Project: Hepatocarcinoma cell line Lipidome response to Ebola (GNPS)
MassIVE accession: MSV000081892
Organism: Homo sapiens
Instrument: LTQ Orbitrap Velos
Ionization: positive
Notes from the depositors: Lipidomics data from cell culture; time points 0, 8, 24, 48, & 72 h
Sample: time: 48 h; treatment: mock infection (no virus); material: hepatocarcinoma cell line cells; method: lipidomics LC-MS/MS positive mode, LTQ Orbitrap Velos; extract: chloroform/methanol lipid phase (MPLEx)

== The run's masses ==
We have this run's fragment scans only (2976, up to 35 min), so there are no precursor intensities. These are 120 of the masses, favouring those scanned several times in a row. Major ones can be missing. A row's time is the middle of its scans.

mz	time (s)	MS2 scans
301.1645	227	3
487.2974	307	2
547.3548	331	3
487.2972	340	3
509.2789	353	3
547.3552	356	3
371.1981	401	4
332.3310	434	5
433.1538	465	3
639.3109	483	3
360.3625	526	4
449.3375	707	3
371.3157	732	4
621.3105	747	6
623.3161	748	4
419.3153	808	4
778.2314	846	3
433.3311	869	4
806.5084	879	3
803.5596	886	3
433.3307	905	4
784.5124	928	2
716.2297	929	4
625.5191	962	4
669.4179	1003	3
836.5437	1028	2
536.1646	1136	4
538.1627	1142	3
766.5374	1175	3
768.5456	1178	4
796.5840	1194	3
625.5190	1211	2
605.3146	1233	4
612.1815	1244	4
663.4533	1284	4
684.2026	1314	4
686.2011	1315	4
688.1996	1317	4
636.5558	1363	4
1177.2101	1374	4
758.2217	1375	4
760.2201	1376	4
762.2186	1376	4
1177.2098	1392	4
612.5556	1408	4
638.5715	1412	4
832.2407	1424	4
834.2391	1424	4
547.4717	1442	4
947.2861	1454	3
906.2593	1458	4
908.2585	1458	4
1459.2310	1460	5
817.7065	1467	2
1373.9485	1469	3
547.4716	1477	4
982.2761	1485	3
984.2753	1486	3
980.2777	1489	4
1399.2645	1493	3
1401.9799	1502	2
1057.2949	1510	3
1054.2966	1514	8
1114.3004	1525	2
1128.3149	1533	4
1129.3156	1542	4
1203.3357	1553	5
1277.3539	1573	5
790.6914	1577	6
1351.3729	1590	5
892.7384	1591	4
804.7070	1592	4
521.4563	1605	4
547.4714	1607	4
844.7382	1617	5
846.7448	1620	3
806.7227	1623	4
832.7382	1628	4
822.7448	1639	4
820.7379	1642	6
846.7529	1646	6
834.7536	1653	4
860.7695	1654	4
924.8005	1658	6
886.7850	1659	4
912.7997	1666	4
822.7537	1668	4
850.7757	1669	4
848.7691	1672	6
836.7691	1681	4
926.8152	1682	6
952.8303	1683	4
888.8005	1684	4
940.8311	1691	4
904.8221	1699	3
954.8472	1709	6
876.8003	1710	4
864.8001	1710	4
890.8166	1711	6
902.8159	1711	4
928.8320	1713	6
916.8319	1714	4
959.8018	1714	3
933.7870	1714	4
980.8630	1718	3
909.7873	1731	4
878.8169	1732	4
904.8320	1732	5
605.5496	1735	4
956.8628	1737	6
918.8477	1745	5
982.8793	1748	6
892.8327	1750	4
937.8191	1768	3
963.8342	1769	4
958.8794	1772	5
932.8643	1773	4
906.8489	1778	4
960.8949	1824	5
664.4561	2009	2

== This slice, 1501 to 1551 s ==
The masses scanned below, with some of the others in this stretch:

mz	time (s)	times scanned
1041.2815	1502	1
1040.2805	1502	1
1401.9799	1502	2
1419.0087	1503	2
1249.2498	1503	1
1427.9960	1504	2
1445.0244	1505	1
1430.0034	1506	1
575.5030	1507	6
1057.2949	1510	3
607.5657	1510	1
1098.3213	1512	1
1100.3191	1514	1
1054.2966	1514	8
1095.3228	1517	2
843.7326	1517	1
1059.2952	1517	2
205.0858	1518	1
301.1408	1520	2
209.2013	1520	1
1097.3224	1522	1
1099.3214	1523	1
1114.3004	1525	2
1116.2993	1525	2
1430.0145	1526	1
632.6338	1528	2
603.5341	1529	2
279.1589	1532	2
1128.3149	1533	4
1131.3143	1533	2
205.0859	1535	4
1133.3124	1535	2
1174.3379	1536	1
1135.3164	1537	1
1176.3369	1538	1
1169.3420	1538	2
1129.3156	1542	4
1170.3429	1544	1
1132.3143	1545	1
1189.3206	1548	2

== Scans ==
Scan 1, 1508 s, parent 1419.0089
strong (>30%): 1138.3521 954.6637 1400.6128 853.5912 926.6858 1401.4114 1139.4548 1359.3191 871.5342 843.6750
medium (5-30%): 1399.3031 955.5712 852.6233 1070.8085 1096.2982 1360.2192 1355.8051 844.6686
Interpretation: Best ion formula, uncertain: C77H146NO17P2+. Another ion of the same compound would help confirm this.

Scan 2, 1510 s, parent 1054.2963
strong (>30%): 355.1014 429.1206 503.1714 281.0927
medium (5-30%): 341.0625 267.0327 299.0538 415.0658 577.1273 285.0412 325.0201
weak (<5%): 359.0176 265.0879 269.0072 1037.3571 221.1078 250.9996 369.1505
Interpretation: Reads as siloxane background ion. A better scan would help confirm this.

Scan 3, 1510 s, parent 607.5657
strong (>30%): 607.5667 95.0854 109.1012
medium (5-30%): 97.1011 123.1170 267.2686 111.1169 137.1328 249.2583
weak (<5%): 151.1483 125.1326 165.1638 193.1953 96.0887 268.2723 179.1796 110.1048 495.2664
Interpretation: Ion formula C39H75O4+; adduct and structure open. Likely class: Glycerolipids.

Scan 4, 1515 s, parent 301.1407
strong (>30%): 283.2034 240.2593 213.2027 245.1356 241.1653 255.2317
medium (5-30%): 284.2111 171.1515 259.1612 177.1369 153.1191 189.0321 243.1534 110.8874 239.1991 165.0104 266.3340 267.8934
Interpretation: Best ion formula, uncertain: C16H22NaO4+. A better scan would help confirm this. Much of the strong signal is not assigned to this ion.

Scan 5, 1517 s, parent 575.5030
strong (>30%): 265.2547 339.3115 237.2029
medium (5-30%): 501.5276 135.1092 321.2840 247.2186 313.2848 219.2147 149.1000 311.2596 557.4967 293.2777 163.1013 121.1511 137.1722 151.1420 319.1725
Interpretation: Best ion formula, uncertain: C37H67O4+. Much of the strong signal is not assigned to this ion.

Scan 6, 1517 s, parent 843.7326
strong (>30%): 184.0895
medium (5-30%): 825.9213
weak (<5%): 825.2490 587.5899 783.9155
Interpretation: Tentatively the lipid SM 44:1;O2 (C49H99N2O6P, [M+H]+). A better scan would help confirm this.

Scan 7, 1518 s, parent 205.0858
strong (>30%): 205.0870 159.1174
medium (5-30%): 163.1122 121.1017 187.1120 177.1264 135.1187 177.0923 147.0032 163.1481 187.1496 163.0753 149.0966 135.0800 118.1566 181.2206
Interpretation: Neutral losses: CO to 177.0923, C2H2O to 163.0753. Best ion formula, uncertain: C12H13O3+. A better scan would help confirm this.

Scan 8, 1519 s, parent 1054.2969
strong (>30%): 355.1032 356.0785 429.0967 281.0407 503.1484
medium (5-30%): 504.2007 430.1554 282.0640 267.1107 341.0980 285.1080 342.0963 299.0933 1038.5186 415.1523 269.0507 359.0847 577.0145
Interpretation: Reads as siloxane background ion. A better scan would help confirm this.

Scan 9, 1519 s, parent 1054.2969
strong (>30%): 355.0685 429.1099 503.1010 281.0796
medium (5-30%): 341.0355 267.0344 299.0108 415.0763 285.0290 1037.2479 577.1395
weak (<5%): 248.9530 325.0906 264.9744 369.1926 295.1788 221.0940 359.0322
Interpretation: Reads as siloxane background ion. A better scan would help confirm this.

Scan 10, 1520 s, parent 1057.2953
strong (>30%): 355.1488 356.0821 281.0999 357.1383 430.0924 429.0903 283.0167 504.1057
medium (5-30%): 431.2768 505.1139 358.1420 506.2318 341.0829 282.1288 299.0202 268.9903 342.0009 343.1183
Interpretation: Reads as siloxane background ion. A better scan would help confirm this.

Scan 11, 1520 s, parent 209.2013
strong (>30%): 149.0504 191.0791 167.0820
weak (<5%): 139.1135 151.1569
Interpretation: Ion formula C13H25N2+; adduct and structure open. A better scan would help confirm this. Much of the strong signal is not assigned to this ion.

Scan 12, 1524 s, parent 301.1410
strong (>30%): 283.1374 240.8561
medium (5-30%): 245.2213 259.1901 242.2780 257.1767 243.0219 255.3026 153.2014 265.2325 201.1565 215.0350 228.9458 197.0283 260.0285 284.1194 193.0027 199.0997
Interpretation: Best ion formula, uncertain: C16H22NaO4+. A better scan would help confirm this. Much of the strong signal is not assigned to this ion.

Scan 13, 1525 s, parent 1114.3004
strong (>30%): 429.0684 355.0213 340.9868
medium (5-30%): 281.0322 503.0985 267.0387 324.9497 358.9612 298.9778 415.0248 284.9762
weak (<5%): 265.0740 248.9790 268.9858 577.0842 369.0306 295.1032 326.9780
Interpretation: Reads as siloxane background ion. A better scan would help confirm this.

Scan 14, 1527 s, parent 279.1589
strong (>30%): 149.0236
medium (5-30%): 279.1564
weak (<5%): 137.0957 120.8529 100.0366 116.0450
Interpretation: C16H23O4+; most likely C16H22O4 as [M+H]+. No structure assigned. Likely class: Benzene and substituted derivatives.
Candidates for C16H22O4 [M+H]+, with the chance of each: Dibutyl phthalate, CCCCOC(=O)c1ccccc1C(=O)OCCCC, p=0.32; Diisobutyl phthalate, CC(C)COC(=O)c1ccccc1C(=O)OCC(C)C, p=0.11; Octyl hydrogen phthalate, CCCCCCCCOC(=O)c1ccccc1C(=O)O, p=0.07; Butyl isobutyl phthalate, CCCCOC(=O)c1ccccc1C(=O)OCC(C)C, p=0.03; none of these, p=0.47

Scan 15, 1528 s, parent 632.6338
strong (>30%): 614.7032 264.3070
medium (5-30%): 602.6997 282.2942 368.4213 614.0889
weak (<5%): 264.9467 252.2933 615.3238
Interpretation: Reads as inorganic or metal-containing ion.

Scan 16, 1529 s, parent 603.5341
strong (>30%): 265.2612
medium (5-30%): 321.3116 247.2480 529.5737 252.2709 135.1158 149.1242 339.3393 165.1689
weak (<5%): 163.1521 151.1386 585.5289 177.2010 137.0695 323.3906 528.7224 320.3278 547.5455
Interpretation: Best ion formula, uncertain: C39H71O4+. Much of the strong signal is not assigned to this ion.

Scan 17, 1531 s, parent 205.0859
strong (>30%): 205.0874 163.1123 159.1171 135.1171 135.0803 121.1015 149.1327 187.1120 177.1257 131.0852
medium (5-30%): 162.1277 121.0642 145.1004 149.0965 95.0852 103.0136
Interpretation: Neutral losses: C2H2O3 to 131.0852. Best ion formula, uncertain: C12H13O3+. A better scan would help confirm this.

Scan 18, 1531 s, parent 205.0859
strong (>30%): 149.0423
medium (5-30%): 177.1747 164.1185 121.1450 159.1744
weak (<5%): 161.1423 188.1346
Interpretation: Best ion formula, uncertain: C12H13O3+. A better scan would help confirm this. Much of the strong signal is not assigned to this ion.

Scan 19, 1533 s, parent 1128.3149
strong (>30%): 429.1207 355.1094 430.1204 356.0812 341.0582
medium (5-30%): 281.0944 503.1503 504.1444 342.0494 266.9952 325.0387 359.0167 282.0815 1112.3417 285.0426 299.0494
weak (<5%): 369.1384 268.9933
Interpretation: Reads as siloxane background ion. A better scan would help confirm this.

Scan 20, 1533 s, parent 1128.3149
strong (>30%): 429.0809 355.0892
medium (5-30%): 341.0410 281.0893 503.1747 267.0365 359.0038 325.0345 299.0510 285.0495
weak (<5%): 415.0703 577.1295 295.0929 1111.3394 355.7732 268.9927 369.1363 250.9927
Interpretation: Reads as siloxane background ion. A better scan would help confirm this.

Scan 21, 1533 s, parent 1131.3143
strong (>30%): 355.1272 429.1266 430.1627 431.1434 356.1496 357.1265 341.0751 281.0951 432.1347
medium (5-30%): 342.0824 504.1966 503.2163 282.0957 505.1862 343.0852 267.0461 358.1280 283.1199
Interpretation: Reads as siloxane background ion. A better scan would help confirm this.

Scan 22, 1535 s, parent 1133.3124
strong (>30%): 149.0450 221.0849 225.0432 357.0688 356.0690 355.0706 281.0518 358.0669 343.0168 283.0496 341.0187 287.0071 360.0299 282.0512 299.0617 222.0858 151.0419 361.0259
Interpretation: By mass alone: 149.0450 C5H9O5+. No formula scored well. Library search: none.

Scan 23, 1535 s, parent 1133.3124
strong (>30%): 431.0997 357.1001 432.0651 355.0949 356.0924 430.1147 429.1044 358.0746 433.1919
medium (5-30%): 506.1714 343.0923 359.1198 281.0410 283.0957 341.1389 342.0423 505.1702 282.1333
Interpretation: Reads as siloxane background ion. A better scan would help confirm this.

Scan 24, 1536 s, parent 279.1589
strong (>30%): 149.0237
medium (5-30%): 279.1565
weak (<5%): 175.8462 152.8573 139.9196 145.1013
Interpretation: C16H23O4+; most likely C16H22O4 as [M+H]+. No structure assigned. Likely class: Benzene and substituted derivatives.
Candidates for C16H22O4 [M+H]+, with the chance of each: Dibutyl phthalate, CCCCOC(=O)c1ccccc1C(=O)OCCCC, p=0.30; Diisobutyl phthalate, CC(C)COC(=O)c1ccccc1C(=O)OCC(C)C, p=0.08; Octyl hydrogen phthalate, CCCCCCCCOC(=O)c1ccccc1C(=O)O, p=0.07; 2-Methyl butyl propyl phthalate, CCCOC(=O)c1ccccc1C(=O)OCC(C)CC, p=0.03; none of these, p=0.52

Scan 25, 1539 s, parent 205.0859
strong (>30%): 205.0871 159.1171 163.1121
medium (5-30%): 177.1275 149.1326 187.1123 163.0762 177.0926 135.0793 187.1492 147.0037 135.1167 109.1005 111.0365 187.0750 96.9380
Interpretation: Neutral losses: H2O to 187.0750, CO to 177.0926, C2H2O to 163.0762. Best ion formula, uncertain: C12H13O3+. A better scan would help confirm this.

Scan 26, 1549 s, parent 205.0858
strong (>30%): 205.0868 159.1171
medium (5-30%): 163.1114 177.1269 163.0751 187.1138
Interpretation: Neutral losses: C2H2O to 163.0751. Best ion formula, uncertain: C12H13O3+. A better scan would help confirm this.

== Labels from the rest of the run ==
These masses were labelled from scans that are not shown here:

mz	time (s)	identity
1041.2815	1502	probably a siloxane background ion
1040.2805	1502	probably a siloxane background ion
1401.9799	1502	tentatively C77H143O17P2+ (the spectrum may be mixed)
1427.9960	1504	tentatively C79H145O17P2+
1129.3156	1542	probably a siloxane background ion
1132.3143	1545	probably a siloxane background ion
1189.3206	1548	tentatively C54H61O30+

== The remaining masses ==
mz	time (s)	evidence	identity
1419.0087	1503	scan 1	tentatively C77H146NO17P2+
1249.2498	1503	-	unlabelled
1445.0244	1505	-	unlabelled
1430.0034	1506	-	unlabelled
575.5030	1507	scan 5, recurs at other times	tentatively C37H67O4+ (the spectrum may be mixed) (perhaps background, or a peak's tail)
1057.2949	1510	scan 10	probably a siloxane background ion
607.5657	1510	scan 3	C39H75O4+
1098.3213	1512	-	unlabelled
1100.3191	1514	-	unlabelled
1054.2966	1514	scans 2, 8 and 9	probably a siloxane background ion
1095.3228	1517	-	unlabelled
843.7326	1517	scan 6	tentatively SM 44:1;O2, C49H99N2O6P [M+H]+
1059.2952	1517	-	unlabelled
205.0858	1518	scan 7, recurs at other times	tentatively C12H13O3+ (perhaps background, or a peak's tail)
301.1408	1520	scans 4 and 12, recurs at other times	tentatively C16H22NaO4+ (the spectrum may be mixed) (perhaps background, or a peak's tail)
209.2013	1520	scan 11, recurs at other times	probably C13H25N2+ (the spectrum may be mixed) (perhaps background, or a peak's tail)
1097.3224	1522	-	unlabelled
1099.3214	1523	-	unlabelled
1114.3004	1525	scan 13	probably a siloxane background ion
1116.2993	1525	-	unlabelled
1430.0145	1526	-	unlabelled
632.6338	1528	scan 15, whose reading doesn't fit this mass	unlabelled
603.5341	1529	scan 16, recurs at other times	tentatively C39H71O4+ (the spectrum may be mixed) (perhaps background, or a peak's tail)
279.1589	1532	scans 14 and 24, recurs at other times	probably C16H22O4 [M+H]+ (perhaps background, or a peak's tail)
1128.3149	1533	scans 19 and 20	probably a siloxane background ion
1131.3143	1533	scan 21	probably a siloxane background ion
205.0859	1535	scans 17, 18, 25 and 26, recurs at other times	tentatively C12H13O3+ (perhaps background, or a peak's tail)
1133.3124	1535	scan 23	probably a siloxane background ion
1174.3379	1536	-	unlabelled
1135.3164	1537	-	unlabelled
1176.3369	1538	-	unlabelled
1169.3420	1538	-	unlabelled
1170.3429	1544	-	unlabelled